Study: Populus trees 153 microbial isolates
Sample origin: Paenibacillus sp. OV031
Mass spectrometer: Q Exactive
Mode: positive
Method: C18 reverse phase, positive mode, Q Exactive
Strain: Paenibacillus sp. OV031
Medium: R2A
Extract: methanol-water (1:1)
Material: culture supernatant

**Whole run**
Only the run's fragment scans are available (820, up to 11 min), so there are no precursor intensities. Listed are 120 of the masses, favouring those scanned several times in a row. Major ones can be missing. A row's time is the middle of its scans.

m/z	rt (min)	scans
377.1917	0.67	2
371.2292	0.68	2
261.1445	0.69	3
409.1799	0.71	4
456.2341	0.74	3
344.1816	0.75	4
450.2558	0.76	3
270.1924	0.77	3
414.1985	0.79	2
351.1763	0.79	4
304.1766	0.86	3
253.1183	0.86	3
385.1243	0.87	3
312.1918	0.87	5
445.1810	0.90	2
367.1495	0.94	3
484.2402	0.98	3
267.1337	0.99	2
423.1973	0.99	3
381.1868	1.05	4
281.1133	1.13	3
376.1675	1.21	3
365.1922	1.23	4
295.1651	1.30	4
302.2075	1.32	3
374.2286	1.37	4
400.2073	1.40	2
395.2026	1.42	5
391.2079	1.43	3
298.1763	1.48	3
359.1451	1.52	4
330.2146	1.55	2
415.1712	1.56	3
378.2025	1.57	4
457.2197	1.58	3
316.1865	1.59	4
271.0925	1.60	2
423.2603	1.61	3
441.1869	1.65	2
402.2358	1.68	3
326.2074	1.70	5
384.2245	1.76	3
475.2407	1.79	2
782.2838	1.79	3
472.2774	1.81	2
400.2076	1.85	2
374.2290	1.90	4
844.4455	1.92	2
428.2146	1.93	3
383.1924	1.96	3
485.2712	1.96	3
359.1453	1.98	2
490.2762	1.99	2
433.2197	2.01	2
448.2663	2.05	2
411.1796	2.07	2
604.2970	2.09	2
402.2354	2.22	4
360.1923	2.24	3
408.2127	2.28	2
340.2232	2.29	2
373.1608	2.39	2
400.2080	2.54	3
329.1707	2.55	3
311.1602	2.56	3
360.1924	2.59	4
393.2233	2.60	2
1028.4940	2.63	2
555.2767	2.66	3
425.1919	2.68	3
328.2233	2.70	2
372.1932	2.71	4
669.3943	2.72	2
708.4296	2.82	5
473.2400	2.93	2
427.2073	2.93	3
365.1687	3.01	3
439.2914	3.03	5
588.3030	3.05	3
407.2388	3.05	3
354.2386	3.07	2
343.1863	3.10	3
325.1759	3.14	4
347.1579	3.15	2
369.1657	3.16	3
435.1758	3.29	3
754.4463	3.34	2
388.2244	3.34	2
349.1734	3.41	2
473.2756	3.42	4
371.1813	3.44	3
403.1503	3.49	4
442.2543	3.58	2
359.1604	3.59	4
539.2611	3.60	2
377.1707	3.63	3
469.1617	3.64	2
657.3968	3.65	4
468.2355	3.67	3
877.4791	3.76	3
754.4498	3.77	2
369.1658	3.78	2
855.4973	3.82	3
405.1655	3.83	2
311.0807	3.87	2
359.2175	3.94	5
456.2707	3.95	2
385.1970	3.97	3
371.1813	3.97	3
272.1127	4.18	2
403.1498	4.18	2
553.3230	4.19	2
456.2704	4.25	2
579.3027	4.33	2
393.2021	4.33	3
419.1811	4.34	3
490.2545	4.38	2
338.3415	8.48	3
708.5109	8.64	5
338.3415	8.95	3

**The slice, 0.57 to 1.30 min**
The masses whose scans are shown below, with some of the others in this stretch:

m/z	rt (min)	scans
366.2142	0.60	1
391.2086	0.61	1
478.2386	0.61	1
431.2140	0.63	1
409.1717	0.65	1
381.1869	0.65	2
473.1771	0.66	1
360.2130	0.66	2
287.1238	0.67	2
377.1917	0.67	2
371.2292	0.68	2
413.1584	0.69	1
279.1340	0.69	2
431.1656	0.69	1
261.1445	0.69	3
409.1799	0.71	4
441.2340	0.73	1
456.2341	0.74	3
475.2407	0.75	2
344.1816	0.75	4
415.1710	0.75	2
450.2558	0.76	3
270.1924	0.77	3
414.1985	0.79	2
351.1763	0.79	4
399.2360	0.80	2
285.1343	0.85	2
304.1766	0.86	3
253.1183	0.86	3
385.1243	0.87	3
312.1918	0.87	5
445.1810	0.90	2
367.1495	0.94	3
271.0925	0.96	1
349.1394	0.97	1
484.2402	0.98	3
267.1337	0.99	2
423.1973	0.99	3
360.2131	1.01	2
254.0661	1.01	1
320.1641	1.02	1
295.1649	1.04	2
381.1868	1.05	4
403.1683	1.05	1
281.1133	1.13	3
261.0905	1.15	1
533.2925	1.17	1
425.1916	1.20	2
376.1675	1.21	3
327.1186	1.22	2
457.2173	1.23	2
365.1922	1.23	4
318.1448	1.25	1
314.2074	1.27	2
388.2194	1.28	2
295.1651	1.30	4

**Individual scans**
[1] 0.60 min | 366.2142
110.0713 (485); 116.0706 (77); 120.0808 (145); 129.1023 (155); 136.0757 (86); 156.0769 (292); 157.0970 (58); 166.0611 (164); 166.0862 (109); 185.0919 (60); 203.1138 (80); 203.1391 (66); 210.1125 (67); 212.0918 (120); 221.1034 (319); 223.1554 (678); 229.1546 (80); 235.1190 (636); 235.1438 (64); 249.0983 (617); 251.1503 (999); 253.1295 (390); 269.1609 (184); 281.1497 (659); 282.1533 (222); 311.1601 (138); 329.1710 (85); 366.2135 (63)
Likely formula C17H27N5O4 ([M+H]+, ion C17H28N5O4+).
Chance of each structure for C17H27N5O4 [M+H]+: CC(C)CC(NC(=O)C(Cc1cnc[nH]1)NC(=O)C1CCCN1)C(=O)O 0.11; CCC(C)C(NC(=O)C(Cc1cnc[nH]1)NC(=O)C1CCCN1)C(=O)O 0.06; not listed 0.83
Assigned peaks: m/z 110.0713 C5H8N3+; m/z 116.0706 C5H10NO2+; m/z 136.0757 C8H10NO+; m/z 156.0769 C6H10N3O2+; m/z 157.0970 C7H13N2O2+; m/z 166.0611 C7H8N3O2+; m/z 166.0862 C9H12NO2+; m/z 185.0919 C8H13N2O3+ (loss of C9H15N3O); m/z 203.1138 C7H15N4O3+ (loss of C10H13NO); m/z 203.1391 C9H19N2O3+ (loss of C8H9N3O); m/z 210.1125 C11H16NO3+ (loss of C6H12N4O); m/z 212.0918 C10H14NO4+ (loss of C7H14N4); m/z 221.1034 C10H13N4O2+ (loss of C7H15NO2); m/z 223.1554 C11H19N4O+ (loss of C6H9NO3); m/z 229.1546 C11H21N2O3+ (loss of C6H7N3O); m/z 235.1190 C11H15N4O2+ (loss of C6H13NO2); m/z 235.1438 C13H19N2O2+ (loss of C4H9N3O2); m/z 249.0983 C11H13N4O3+ (loss of C6H15NO); m/z 251.1503 C12H19N4O2+ (loss of C5H9NO2); m/z 253.1295 C11H17N4O3+ (loss of C6H11NO); m/z 269.1609 C12H21N4O3+ (loss of C5H7NO); m/z 281.1497 C14H21N2O4+ (loss of C3H7N3); m/z 311.1601 C13H21N5O4+•; m/z 366.2135 C17H28N5O4+ precursor

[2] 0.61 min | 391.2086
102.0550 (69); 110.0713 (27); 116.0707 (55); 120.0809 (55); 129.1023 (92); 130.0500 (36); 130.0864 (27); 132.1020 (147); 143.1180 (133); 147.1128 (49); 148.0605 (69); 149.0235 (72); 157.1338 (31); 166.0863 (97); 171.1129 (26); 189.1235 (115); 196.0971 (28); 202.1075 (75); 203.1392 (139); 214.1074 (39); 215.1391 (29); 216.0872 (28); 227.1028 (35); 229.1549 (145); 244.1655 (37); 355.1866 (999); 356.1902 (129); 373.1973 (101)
Likely formula C17H30N2O8 ([M+H]+, ion C17H31N2O8+). A better scan would help confirm this.
Assigned peaks: m/z 102.0550 C4H8NO2+; m/z 116.0707 C5H10NO2+; m/z 132.1020 C6H14NO2+; m/z 143.1180 C7H15N2O+; m/z 147.1128 C6H15N2O2+; m/z 148.0605 C5H10NO4+; m/z 149.0235 C8H5O3+; m/z 166.0863 C9H12NO2+; m/z 189.1235 C8H17N2O3+; m/z 202.1075 C9H16NO4+ (loss of C8H15NO4); m/z 203.1392 C9H19N2O3+ (loss of C8H12O5); m/z 229.1549 C11H21N2O3+ (loss of C6H10O5); m/z 355.1866 C17H27N2O6+ (loss of 2 H2O); m/z 373.1973 C17H29N2O7+ (loss of H2O)

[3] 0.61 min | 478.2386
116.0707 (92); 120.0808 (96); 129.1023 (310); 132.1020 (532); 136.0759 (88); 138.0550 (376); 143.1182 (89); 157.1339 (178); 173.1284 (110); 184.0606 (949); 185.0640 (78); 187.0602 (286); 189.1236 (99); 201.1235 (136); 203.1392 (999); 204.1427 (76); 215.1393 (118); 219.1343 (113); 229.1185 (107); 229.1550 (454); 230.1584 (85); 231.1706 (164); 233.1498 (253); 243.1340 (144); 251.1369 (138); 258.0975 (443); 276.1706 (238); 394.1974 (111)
Small ions: 173.1284 C8H17N2O2+, 157.1339 C8H17N2O+, 143.1182 C7H15N2O+, 138.0550 C7H8NO2+, 136.0759 C8H10NO+, 132.1020 C6H14NO2+, 116.0707 C5H10NO2+. No confident formula. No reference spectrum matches.

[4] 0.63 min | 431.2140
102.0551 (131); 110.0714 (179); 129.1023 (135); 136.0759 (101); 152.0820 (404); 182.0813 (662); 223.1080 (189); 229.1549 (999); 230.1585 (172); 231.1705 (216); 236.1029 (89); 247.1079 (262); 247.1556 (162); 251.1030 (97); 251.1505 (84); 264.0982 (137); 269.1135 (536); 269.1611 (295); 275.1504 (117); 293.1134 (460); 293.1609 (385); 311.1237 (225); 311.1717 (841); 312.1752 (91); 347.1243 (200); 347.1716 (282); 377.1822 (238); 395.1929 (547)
Tentative composition C18H31N4O8+.
Assigned peaks: m/z 102.0551 C4H8NO2+; m/z 110.0714 C5H8N3+; m/z 136.0759 C8H10NO+; m/z 152.0820 C7H10N3O+; m/z 182.0813 C9H12NO3+; m/z 223.1080 C11H15N2O3+; m/z 229.1549 C11H21N2O3+; m/z 231.1705 C11H23N2O3+; m/z 236.1029 C11H14N3O3+ (loss of C7H17NO5); m/z 247.1556 C13H19N4O+ (loss of C5H12O7); m/z 251.1030 C12H15N2O4+ (loss of C6H16N2O4); m/z 251.1505 C12H19N4O2+ (loss of C6H12O6); m/z 269.1135 C12H17N2O5+ (loss of C6H14N2O3); m/z 269.1611 C12H21N4O3+ (loss of C6H10O5); m/z 311.1237 C14H19N2O6+ (loss of C4H12N2O2); m/z 311.1717 C14H23N4O4+ (loss of C4H8O4); m/z 377.1822 C18H25N4O5+ (loss of 3 H2O); m/z 395.1929 C18H27N4O6+ (loss of 2 H2O)

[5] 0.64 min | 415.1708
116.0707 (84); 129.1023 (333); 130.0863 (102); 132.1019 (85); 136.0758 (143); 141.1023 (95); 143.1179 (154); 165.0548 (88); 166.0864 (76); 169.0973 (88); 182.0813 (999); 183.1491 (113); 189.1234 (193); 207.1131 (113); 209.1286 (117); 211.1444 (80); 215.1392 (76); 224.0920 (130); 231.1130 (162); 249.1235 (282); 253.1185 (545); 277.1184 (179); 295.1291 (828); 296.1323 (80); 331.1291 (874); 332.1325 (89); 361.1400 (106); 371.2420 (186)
Likely formula C18H26N2O9 ([M+H]+, ion C18H27N2O9+).
Assigned peaks: m/z 116.0707 C5H10NO2+; m/z 130.0863 C6H12NO2+; m/z 132.1019 C6H14NO2+; m/z 136.0758 C8H10NO+; m/z 141.1023 C7H13N2O+; m/z 143.1179 C7H15N2O+; m/z 165.0548 C9H9O3+; m/z 166.0864 C9H12NO2+; m/z 169.0973 C8H13N2O2+; m/z 182.0813 C9H12NO3+; m/z 183.1491 C10H19N2O+; m/z 189.1234 C8H17N2O3+; m/z 207.1131 C11H15N2O2+; m/z 209.1286 C11H17N2O2+; m/z 211.1444 C11H19N2O2+; m/z 215.1392 C10H19N2O3+; m/z 224.0920 C11H14NO4+ (loss of C7H13NO5); m/z 231.1130 C13H15N2O2+ (loss of C5H12O7); m/z 249.1235 C13H17N2O3+ (loss of C5H10O6); m/z 253.1185 C12H17N2O4+ (loss of C6H10O5); m/z 277.1184 C14H17N2O4+ (loss of C4H10O5); m/z 295.1291 C14H19N2O5+ (loss of C4H8O4); m/z 331.1291 C17H19N2O5+; m/z 361.1400 C18H21N2O6+ (loss of 3 H2O)

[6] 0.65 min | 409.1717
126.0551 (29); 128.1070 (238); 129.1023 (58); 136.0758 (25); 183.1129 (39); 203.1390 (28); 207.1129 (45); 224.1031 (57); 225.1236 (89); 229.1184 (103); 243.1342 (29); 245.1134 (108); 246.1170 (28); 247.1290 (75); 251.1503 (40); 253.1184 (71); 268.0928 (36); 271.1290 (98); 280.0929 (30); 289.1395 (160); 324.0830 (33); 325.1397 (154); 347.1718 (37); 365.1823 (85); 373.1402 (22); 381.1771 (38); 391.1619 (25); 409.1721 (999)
Tentative composition C18H25N4O7+.
Assigned peaks: m/z 126.0551 C6H8NO2+; m/z 128.1070 C7H14NO+; m/z 136.0758 C8H10NO+; m/z 183.1129 C9H15N2O2+; m/z 203.1390 C9H19N2O3+; m/z 207.1129 C11H15N2O2+; m/z 224.1031 C10H14N3O3+ (loss of C8H11NO4); m/z 225.1236 C11H17N2O3+ (loss of C7H8N2O4); m/z 229.1184 C10H17N2O4+ (loss of C8H8N2O3); m/z 243.1342 C11H19N2O4+ (loss of C7H6N2O3); m/z 245.1134 C10H17N2O5+ (loss of C8H8N2O2); m/z 247.1290 C10H19N2O5+ (loss of C8H6N2O2); m/z 251.1503 C12H19N4O2+ (loss of C6H6O5); m/z 253.1184 C12H17N2O4+ (loss of C6H8N2O3); m/z 268.0928 C11H14N3O5+ (loss of C7H11NO2); m/z 271.1290 C12H19N2O5+ (loss of C6H6N2O2); m/z 280.0929 C12H14N3O5+ (loss of C6H11NO2); m/z 289.1395 C12H21N2O6+ (loss of C6H4N2O); m/z 324.0830 C13H14N3O7+ (loss of C5H11N); m/z 325.1397 C15H21N2O6+ (loss of C3H4N2O); m/z 347.1718 C17H23N4O4+ (loss of CH2O3); m/z 365.1823 C17H25N4O5+ (loss of CO2); m/z 381.1771 C17H25N4O6+ (loss of CO); m/z 391.1619 C18H23N4O6+ (loss of H2O); m/z 409.1721 C18H25N4O7+ precursor

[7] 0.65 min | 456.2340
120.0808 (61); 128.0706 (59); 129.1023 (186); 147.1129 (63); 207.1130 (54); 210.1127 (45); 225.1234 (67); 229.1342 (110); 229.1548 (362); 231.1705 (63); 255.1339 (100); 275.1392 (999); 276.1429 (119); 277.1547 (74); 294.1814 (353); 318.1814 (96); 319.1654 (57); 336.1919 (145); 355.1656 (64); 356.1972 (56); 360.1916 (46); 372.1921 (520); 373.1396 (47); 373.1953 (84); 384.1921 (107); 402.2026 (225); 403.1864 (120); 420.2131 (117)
Likely formula C21H33N3O8 ([M+H]+, ion C21H34N3O8+).
Assigned peaks: m/z 128.0706 C6H10NO2+; m/z 147.1129 C6H15N2O2+; m/z 207.1130 C11H15N2O2+; m/z 210.1127 C11H16NO3+; m/z 225.1234 C11H17N2O3+; m/z 229.1342 C14H17N2O+; m/z 229.1548 C11H21N2O3+; m/z 231.1705 C11H23N2O3+; m/z 255.1339 C12H19N2O4+; m/z 275.1392 C15H19N2O3+ (loss of C6H15NO5); m/z 277.1547 C15H21N2O3+ (loss of C6H13NO5); m/z 294.1814 C15H24N3O3+ (loss of C6H10O5); m/z 318.1814 C17H24N3O3+ (loss of C4H10O5); m/z 319.1654 C17H23N2O4+ (loss of C4H11NO4); m/z 336.1919 C17H26N3O4+ (loss of C4H8O4); m/z 355.1656 C20H23N2O4+; m/z 356.1972 C20H26N3O3+; m/z 360.1916 C19H26N3O4+; m/z 372.1921 C20H26N3O4+; m/z 384.1921 C21H26N3O4+; m/z 402.2026 C21H28N3O5+ (loss of 3 H2O); m/z 403.1864 C21H27N2O6+ (loss of 2 H2O + NH3); m/z 420.2131 C21H30N3O6+ (loss of 2 H2O)

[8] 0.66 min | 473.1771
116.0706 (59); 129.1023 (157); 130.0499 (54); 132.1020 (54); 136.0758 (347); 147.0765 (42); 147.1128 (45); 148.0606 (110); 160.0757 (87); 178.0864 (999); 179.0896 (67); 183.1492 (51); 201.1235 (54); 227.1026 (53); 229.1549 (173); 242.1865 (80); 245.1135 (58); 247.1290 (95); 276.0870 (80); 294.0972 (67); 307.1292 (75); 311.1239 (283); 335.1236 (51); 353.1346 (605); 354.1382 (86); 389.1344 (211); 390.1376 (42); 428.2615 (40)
Likely formula C20H28N2O11 ([M+H]+, ion C20H29N2O11+). Likely class: Carboxylic acids and derivatives.
Assigned peaks: m/z 116.0706 C5H10NO2+; m/z 130.0499 C5H8NO3+; m/z 132.1020 C6H14NO2+; m/z 136.0758 C8H10NO+; m/z 147.0765 C5H11N2O3+; m/z 147.1128 C6H15N2O2+; m/z 148.0606 C5H10NO4+; m/z 160.0757 C10H10NO+; m/z 178.0864 C10H12NO2+; m/z 183.1492 C10H19N2O+; m/z 201.1235 C9H17N2O3+; m/z 227.1026 C10H15N2O4+; m/z 229.1549 C11H21N2O3+; m/z 245.1135 C10H17N2O5+; m/z 247.1290 C10H19N2O5+; m/z 276.0870 C14H14NO5+ (loss of C6H15NO6); m/z 294.0972 C14H16NO6+ (loss of C6H13NO5); m/z 307.1292 C15H19N2O5+ (loss of C5H10O6); m/z 311.1239 C14H19N2O6+ (loss of C6H10O5); m/z 335.1236 C16H19N2O6+ (loss of C4H10O5); m/z 353.1346 C16H21N2O7+ (loss of C4H8O4); m/z 389.1344 C19H21N2O7+

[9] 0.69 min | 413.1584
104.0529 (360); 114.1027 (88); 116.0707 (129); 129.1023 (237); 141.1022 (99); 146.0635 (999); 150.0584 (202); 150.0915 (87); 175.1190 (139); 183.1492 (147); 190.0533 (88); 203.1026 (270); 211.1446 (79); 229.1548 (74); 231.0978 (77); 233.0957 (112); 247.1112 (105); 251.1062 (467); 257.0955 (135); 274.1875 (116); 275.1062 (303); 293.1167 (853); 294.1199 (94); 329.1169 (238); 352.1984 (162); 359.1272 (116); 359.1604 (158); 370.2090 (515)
Precursor loses 3 H2O to 359.1272, C6H10O5 to 251.1062, C6H12O6 to 233.0957. Small ions: 150.0915 C9H12NO+, 141.1022 C7H13N2O+, 116.0707 C5H10NO2+, 114.1027 C5H12N3+. No confident formula. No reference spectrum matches.

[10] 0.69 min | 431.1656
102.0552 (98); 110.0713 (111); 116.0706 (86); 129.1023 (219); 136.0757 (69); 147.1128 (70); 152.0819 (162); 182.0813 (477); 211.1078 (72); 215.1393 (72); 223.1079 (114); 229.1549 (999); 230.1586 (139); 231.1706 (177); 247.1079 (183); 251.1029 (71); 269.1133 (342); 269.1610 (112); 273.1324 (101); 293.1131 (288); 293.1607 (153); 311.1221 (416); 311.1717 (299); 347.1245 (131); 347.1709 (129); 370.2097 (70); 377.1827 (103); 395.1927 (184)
Likely formula C18H26N2O10 ([M+H]+, ion C18H27N2O10+).
Assigned peaks: m/z 102.0552 C4H8NO2+; m/z 116.0706 C5H10NO2+; m/z 136.0757 C8H10NO+; m/z 147.1128 C6H15N2O2+; m/z 182.0813 C9H12NO3+; m/z 211.1078 C10H15N2O3+; m/z 215.1393 C10H19N2O3+; m/z 223.1079 C11H15N2O3+; m/z 229.1549 C11H21N2O3+; m/z 231.1706 C11H23N2O3+ (loss of C7H4O7); m/z 247.1079 C13H15N2O3+ (loss of C5H12O7); m/z 251.1029 C12H15N2O4+ (loss of C6H12O6); m/z 269.1133 C12H17N2O5+ (loss of C6H10O5); m/z 293.1131 C14H17N2O5+ (loss of C4H10O5); m/z 347.1245 C17H19N2O6+; m/z 347.1709 C16H27O8+ (loss of C2N2O2)

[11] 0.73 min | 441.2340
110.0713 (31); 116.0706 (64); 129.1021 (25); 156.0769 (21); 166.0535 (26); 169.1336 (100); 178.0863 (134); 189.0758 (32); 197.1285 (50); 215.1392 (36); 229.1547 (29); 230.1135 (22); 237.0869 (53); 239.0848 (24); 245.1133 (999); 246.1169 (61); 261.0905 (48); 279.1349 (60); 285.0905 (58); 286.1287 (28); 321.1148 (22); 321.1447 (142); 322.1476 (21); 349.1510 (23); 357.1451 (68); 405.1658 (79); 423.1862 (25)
Likely formula C20H32N4O7 ([M+H]+, ion C20H33N4O7+). Likely class: Polypeptides.
Chance of each structure for C20H32N4O7 [M+H]+: CC(C)C(NC(=O)C1CCCN1)C(=O)N1CCCC1C(=O)NC(CCC(=O)O)C(=O)O (in silico) 0.14; not listed 0.86
Assigned peaks: m/z 116.0706 C5H10NO2+; m/z 169.1336 C9H17N2O+; m/z 178.0863 C10H12NO2+; m/z 197.1285 C10H17N2O2+; m/z 237.0869 C11H13N2O4+; m/z 245.1133 C10H17N2O5+ (loss of C10H16N2O2); m/z 279.1349 C14H19N2O4+ (loss of C6H14N2O3); m/z 321.1447 C16H21N2O5+ (loss of C4H12N2O2)

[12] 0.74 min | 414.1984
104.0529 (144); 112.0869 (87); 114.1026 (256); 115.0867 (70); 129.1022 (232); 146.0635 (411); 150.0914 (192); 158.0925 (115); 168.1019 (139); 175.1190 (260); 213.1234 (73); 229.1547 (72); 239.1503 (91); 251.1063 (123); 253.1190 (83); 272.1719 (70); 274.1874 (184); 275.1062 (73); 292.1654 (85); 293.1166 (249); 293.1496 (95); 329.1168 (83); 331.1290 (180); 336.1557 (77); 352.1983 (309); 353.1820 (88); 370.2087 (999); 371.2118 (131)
Precursor loses CO2 to 370.2087. Small ions: 158.0925 C6H12N3O2+, 150.0914 C9H12NO+, 115.0867 C5H11N2O+, 114.1026 C5H12N3+, 112.0869 C5H10N3+. No confident formula. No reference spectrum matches.

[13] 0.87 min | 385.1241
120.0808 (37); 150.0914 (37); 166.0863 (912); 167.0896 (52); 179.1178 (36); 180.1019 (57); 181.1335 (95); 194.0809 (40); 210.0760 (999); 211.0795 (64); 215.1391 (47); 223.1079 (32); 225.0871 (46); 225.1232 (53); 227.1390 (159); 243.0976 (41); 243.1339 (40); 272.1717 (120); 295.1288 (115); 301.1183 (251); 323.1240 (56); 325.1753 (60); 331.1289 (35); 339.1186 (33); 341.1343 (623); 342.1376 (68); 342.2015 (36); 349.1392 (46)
Best formula C16H20N2O9 as [M+H]+; not identified further.
Assigned peaks: m/z 166.0863 C9H12NO2+; m/z 180.1019 C10H14NO2+; m/z 181.1335 C10H17N2O+; m/z 210.0760 C10H12NO4+ (loss of C6H9NO5); m/z 225.0871 C10H13N2O4+ (loss of C6H8O5); m/z 225.1232 C11H17N2O3+ (loss of C5H4O6); m/z 243.0976 C10H15N2O5+ (loss of C6H6O4); m/z 295.1288 C14H19N2O5+ (loss of C2H2O4); m/z 323.1240 C15H19N2O6+ (loss of CH2O3); m/z 341.1343 C15H21N2O7+ (loss of CO2)

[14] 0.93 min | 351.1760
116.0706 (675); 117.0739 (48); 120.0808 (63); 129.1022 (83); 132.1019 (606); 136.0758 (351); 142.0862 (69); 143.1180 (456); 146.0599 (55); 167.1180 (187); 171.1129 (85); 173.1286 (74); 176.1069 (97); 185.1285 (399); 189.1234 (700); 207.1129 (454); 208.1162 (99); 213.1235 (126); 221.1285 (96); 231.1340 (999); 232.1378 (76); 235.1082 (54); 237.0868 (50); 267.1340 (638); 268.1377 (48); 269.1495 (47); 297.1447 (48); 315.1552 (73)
Likely formula C14H26N2O8 ([M+H]+, ion C14H27N2O8+).
Assigned peaks: m/z 116.0706 C5H10NO2+; m/z 132.1019 C6H14NO2+; m/z 136.0758 C8H10NO+; m/z 142.0862 C7H12NO2+; m/z 143.1180 C7H15N2O+; m/z 146.0599 C9H8NO+; m/z 167.1180 C9H15N2O+ (loss of C5H12O7); m/z 171.1129 C8H15N2O2+ (loss of C6H12O6); m/z 173.1286 C8H17N2O2+ (loss of C6H10O6); m/z 176.1069 C11H14NO+; m/z 185.1285 C9H17N2O2+ (loss of C5H10O6); m/z 189.1234 C8H17N2O3+ (loss of C6H10O5); m/z 207.1129 C11H15N2O2+; m/z 213.1235 C10H17N2O3+ (loss of C4H10O5); m/z 221.1285 C12H17N2O2+; m/z 231.1340 C10H19N2O4+ (loss of C4H8O4); m/z 235.1082 C12H15N2O3+; m/z 237.0868 C11H13N2O4+; m/z 267.1340 C13H19N2O4+; m/z 269.1495 C13H21N2O4+; m/z 297.1447 C14H21N2O5+ (loss of 3 H2O); m/z 315.1552 C14H23N2O6+ (loss of 2 H2O)

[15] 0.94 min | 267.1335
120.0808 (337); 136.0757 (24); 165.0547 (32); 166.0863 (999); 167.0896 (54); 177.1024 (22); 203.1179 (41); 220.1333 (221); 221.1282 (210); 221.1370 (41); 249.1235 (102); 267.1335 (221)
The ion is C13H19N2O4+. Likely class: Carboxylic acids and derivatives. May be an in-source fragment.
Assigned peaks: m/z 166.0863 C9H12NO2+ (loss of C4H7NO2); m/z 203.1179 C12H15N2O+ (loss of CH2O2 + H2O); m/z 221.1282 C12H17N2O2+ (loss of CH2O2); m/z 249.1235 C13H17N2O3+ (loss of H2O); m/z 267.1335 C13H19N2O4+ precursor

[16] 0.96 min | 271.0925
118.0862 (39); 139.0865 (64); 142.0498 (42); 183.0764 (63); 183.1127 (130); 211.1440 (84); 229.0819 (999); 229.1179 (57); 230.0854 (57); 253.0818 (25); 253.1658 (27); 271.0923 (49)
Tentative composition C11H15N2O6+.
Assigned peaks: m/z 139.0865 C7H11N2O+ (loss of C4H4O5); m/z 142.0498 C6H8NO3+ (loss of C5H7NO3); m/z 183.0764 C8H11N2O3+ (loss of C3H4O3); m/z 183.1127 C9H15N2O2+ (loss of C2O4); m/z 229.0819 C9H13N2O5+ (loss of C2H2O); m/z 271.0923 C11H15N2O6+ precursor

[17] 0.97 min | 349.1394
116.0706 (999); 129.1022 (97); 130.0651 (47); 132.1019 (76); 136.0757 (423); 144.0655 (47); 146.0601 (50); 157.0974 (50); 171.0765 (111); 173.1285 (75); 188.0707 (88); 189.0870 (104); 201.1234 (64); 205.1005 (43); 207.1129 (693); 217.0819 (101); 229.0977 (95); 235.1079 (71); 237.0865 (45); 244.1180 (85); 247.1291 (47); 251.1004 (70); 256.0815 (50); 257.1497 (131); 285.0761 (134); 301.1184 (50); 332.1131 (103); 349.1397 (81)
The ion is C17H21N2O6+.
Assigned peaks: m/z 116.0706 C5H10NO2+; m/z 130.0651 C9H8N+; m/z 132.1019 C6H14NO2+; m/z 136.0757 C8H10NO+; m/z 144.0655 C6H10NO3+; m/z 146.0601 C9H8NO+; m/z 157.0974 C7H13N2O2+ (loss of C10H8O4); m/z 171.0765 C7H11N2O3+ (loss of C10H10O3); m/z 188.0707 C11H10NO2+ (loss of C6H11NO4); m/z 189.0870 C7H13N2O4+ (loss of C10H8O2); m/z 201.1234 C9H17N2O3+ (loss of C8H4O3); m/z 205.1005 C16H13+; m/z 207.1129 C11H15N2O2+ (loss of C6H6O4); m/z 217.0819 C8H13N2O5+ (loss of C9H8O); m/z 229.0977 C13H13N2O2+ (loss of C4H8O4); m/z 235.1079 C12H15N2O3+ (loss of C5H6O3); m/z 237.0865 C11H13N2O4+ (loss of C6H8O2); m/z 244.1180 C11H18NO5+ (loss of C6H3NO); m/z 256.0815 C11H14NO6+ (loss of C6H7N); m/z 285.0761 C16H13O5+; m/z 301.1184 C16H17N2O4+ (loss of CH4O2); m/z 332.1131 C17H18NO6+ (loss of NH3); m/z 349.1397 C17H21N2O6+ precursor

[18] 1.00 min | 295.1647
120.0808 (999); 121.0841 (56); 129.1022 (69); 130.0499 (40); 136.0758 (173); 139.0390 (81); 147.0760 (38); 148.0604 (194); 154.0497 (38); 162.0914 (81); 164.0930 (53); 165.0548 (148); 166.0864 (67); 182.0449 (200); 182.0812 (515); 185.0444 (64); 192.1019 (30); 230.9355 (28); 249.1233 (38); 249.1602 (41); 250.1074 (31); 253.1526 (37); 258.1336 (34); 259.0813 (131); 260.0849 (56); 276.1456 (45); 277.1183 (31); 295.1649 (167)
Likely formula C15H22N2O4 ([M+H]+, ion C15H23N2O4+). Likely class: Carboxylic acids and derivatives.
Assigned peaks: m/z 136.0758 C8H10NO+ (loss of C7H13NO3); m/z 139.0390 C7H7O3+ (loss of C8H16N2O); m/z 148.0604 C5H10NO4+ (loss of C10H13N); m/z 162.0914 C10H12NO+ (loss of C5H11NO3); m/z 165.0548 C9H9O3+ (loss of C6H14N2O); m/z 166.0864 C9H12NO2+ (loss of C6H11NO2); m/z 182.0449 C8H8NO4+ (loss of C7H15N); m/z 182.0812 C9H12NO3+ (loss of C6H11NO); m/z 249.1602 C14H21N2O2+ (loss of CH2O2); m/z 295.1649 C15H23N2O4+ precursor

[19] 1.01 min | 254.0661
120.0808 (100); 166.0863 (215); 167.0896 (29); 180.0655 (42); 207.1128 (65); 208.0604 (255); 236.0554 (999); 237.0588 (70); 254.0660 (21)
Likely formula C11H11NO6 ([M+H]+, ion C11H12NO6+).
Assigned peaks: m/z 166.0863 C9H12NO2+ (loss of C2O4); m/z 180.0655 C9H10NO3+ (loss of C2H2O3); m/z 208.0604 C10H10NO4+ (loss of CH2O2); m/z 236.0554 C11H10NO5+ (loss of H2O); m/z 254.0660 C11H12NO6+ precursor

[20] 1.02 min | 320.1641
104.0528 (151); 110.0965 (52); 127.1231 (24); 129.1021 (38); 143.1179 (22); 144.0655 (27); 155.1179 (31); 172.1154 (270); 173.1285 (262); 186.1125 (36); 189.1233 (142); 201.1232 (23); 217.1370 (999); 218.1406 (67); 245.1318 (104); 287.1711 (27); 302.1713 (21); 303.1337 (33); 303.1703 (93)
Likely formula C13H25N3O4S ([M+H]+, ion C13H26N3O4S+). Likely class: Carboxylic acids and derivatives.
Chance of each structure for C13H25N3O4S [M+H]+: Met-Leu-Gly, CSCCC(N)C(=O)NC(CC(C)C)C(=O)NCC(=O)O 0.11; Met-Ile-Gly, CCC(C)C(NC(=O)C(N)CCSC)C(=O)NCC(=O)O 0.08; not listed 0.81
Assigned peaks: m/z 104.0528 C4H10NS+; m/z 110.0965 C7H12N+; m/z 172.1154 C9H18NS+ (loss of C4H8N2O4); m/z 173.1285 C8H17N2O2+ (loss of C5H9NO2S); m/z 189.1233 C8H17N2O3+ (loss of C5H9NOS); m/z 217.1370 C10H21N2OS+ (loss of C3H5NO3); m/z 245.1318 C11H21N2O2S+ (loss of C2H5NO2)

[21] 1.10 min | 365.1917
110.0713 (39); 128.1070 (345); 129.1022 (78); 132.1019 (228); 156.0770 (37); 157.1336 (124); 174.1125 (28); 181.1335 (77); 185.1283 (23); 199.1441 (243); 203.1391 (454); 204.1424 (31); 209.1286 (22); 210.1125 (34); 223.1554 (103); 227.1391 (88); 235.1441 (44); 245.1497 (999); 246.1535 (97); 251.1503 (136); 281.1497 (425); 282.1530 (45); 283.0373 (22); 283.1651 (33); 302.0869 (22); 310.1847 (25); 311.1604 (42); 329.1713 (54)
Likely formula C15H28N2O8 ([M+H]+, ion C15H29N2O8+).
Assigned peaks: m/z 128.1070 C7H14NO+; m/z 132.1019 C6H14NO2+; m/z 157.1336 C8H17N2O+; m/z 181.1335 C10H17N2O+ (loss of C5H12O7); m/z 199.1441 C10H19N2O2+ (loss of C5H10O6); m/z 203.1391 C9H19N2O3+ (loss of C6H10O5); m/z 227.1391 C11H19N2O3+ (loss of C4H10O5); m/z 235.1441 C13H19N2O2+; m/z 245.1497 C11H21N2O4+ (loss of C4H8O4); m/z 281.1497 C14H21N2O4+; m/z 311.1604 C15H23N2O5+ (loss of 3 H2O); m/z 329.1713 C15H25N2O6+ (loss of 2 H2O)

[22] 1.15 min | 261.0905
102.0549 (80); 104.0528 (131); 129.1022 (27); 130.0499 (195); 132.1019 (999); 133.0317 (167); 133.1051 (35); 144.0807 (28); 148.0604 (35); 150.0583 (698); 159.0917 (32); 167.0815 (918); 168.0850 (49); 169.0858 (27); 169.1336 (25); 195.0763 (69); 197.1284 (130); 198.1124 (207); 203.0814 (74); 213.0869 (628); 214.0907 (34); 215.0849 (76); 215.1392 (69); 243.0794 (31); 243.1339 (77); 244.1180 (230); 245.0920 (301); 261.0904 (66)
Likely formula C10H16N2O4S ([M+H]+, ion C10H17N2O4S+).
Assigned peaks: m/z 102.0549 C4H8NO2+ (loss of C6H9NO2S); m/z 104.0528 C4H10NS+ (loss of C6H7NO4); m/z 130.0499 C5H8NO3+ (loss of C5H9NOS); m/z 132.1019 C6H14NO2+ (loss of C4H3NO2S); m/z 133.0317 C5H9O2S+ (loss of C5H8N2O2); m/z 150.0583 C5H12NO2S+ (loss of C5H5NO2); m/z 167.0815 C8H11N2O2+ (loss of C2H6O2S); m/z 195.0763 C9H11N2O3+; m/z 197.1284 C10H17N2O2+ (loss of O2S); m/z 198.1124 C10H16NO3+ (loss of HNOS); m/z 213.0869 C9H13N2O4+ (loss of CH4S); m/z 215.0849 C9H15N2O2S+ (loss of CH2O2); m/z 261.0904 C10H17N2O4S+ precursor

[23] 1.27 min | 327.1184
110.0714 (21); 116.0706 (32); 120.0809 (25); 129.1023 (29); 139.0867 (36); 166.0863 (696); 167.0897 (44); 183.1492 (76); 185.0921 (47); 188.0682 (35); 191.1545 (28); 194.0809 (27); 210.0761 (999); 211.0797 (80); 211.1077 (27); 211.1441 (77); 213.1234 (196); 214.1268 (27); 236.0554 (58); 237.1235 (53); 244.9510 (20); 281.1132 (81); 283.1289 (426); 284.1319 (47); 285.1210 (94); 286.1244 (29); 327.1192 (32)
Likely formula C14H18N2O7 ([M+H]+, ion C14H19N2O7+).
Assigned peaks: m/z 166.0863 C9H12NO2+ (loss of C5H7NO5); m/z 185.0921 C8H13N2O3+ (loss of C6H6O4); m/z 210.0761 C10H12NO4+ (loss of C4H7NO3); m/z 211.1441 C11H19N2O2+ (loss of C3O5); m/z 213.1234 C10H17N2O3+ (loss of C4H2O4); m/z 236.0554 C11H10NO5+ (loss of C3H9NO2); m/z 237.1235 C12H17N2O3+ (loss of C2H2O4); m/z 281.1132 C13H17N2O5+ (loss of CH2O2); m/z 283.1289 C13H19N2O5+ (loss of CO2); m/z 327.1192 C14H19N2O7+ precursor

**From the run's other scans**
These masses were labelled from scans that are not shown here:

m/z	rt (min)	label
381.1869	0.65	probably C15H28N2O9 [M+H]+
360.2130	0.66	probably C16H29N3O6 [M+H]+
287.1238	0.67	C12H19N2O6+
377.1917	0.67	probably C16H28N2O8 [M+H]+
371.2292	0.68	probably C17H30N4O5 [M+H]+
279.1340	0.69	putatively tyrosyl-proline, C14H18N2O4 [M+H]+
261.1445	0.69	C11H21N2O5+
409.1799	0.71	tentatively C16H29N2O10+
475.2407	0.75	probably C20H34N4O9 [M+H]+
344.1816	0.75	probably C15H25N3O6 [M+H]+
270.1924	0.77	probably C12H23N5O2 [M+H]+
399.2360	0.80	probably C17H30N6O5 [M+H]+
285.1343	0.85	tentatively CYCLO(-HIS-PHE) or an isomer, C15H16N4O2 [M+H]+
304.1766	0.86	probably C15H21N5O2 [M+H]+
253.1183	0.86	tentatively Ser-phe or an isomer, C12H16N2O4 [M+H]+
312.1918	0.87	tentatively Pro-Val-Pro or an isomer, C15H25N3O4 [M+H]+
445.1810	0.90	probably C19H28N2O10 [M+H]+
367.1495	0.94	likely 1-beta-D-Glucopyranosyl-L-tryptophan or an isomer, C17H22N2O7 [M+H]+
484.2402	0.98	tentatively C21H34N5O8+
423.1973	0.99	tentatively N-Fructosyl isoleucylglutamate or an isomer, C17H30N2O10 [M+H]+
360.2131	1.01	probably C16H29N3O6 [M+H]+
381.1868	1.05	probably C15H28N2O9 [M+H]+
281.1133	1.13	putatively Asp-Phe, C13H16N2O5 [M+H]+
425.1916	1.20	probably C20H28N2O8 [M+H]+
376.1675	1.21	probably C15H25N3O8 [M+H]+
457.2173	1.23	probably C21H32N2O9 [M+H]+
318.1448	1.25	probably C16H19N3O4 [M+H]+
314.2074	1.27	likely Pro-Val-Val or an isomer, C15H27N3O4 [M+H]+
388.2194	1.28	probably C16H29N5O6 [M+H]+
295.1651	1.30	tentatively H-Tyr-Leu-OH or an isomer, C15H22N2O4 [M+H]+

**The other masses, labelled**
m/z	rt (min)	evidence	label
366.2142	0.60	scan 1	probably C17H27N5O4 [M+H]+
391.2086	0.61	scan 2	probably C17H30N2O8 [M+H]+
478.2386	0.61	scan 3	no label
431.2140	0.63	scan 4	tentatively C18H31N4O8+
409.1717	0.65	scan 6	tentatively C18H25N4O7+
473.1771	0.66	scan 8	probably C20H28N2O11 [M+H]+
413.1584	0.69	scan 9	no label
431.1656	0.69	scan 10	probably C18H26N2O10 [M+H]+
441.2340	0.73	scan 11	probably C20H32N4O7 [M+H]+
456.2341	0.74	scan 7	probably C21H33N3O8 [M+H]+
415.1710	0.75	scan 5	probably C18H26N2O9 [M+H]+
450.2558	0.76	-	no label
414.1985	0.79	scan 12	no label
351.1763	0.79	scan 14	probably C14H26N2O8 [M+H]+
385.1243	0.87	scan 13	probably C16H20N2O9 [M+H]+
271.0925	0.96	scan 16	tentatively C11H15N2O6+
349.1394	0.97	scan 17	C17H21N2O6+
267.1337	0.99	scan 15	C13H19N2O4+
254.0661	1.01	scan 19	probably C11H11NO6 [M+H]+
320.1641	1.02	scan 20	probably C13H25N3O4S [M+H]+
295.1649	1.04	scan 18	probably C15H22N2O4 [M+H]+
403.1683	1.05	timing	probably [M+Na]+ of the molecule that gives 381.1868 (C15H28N2O9)
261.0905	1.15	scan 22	probably C10H16N2O4S [M+H]+
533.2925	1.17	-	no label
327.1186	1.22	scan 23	probably C14H18N2O7 [M+H]+
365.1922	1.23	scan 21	probably C15H28N2O8 [M+H]+

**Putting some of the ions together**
- At 1.05 min, 2 masses probably come from one molecule, C15H28N2O9: 381.1868 [M+H]+ and 403.1683 [M+Na]+.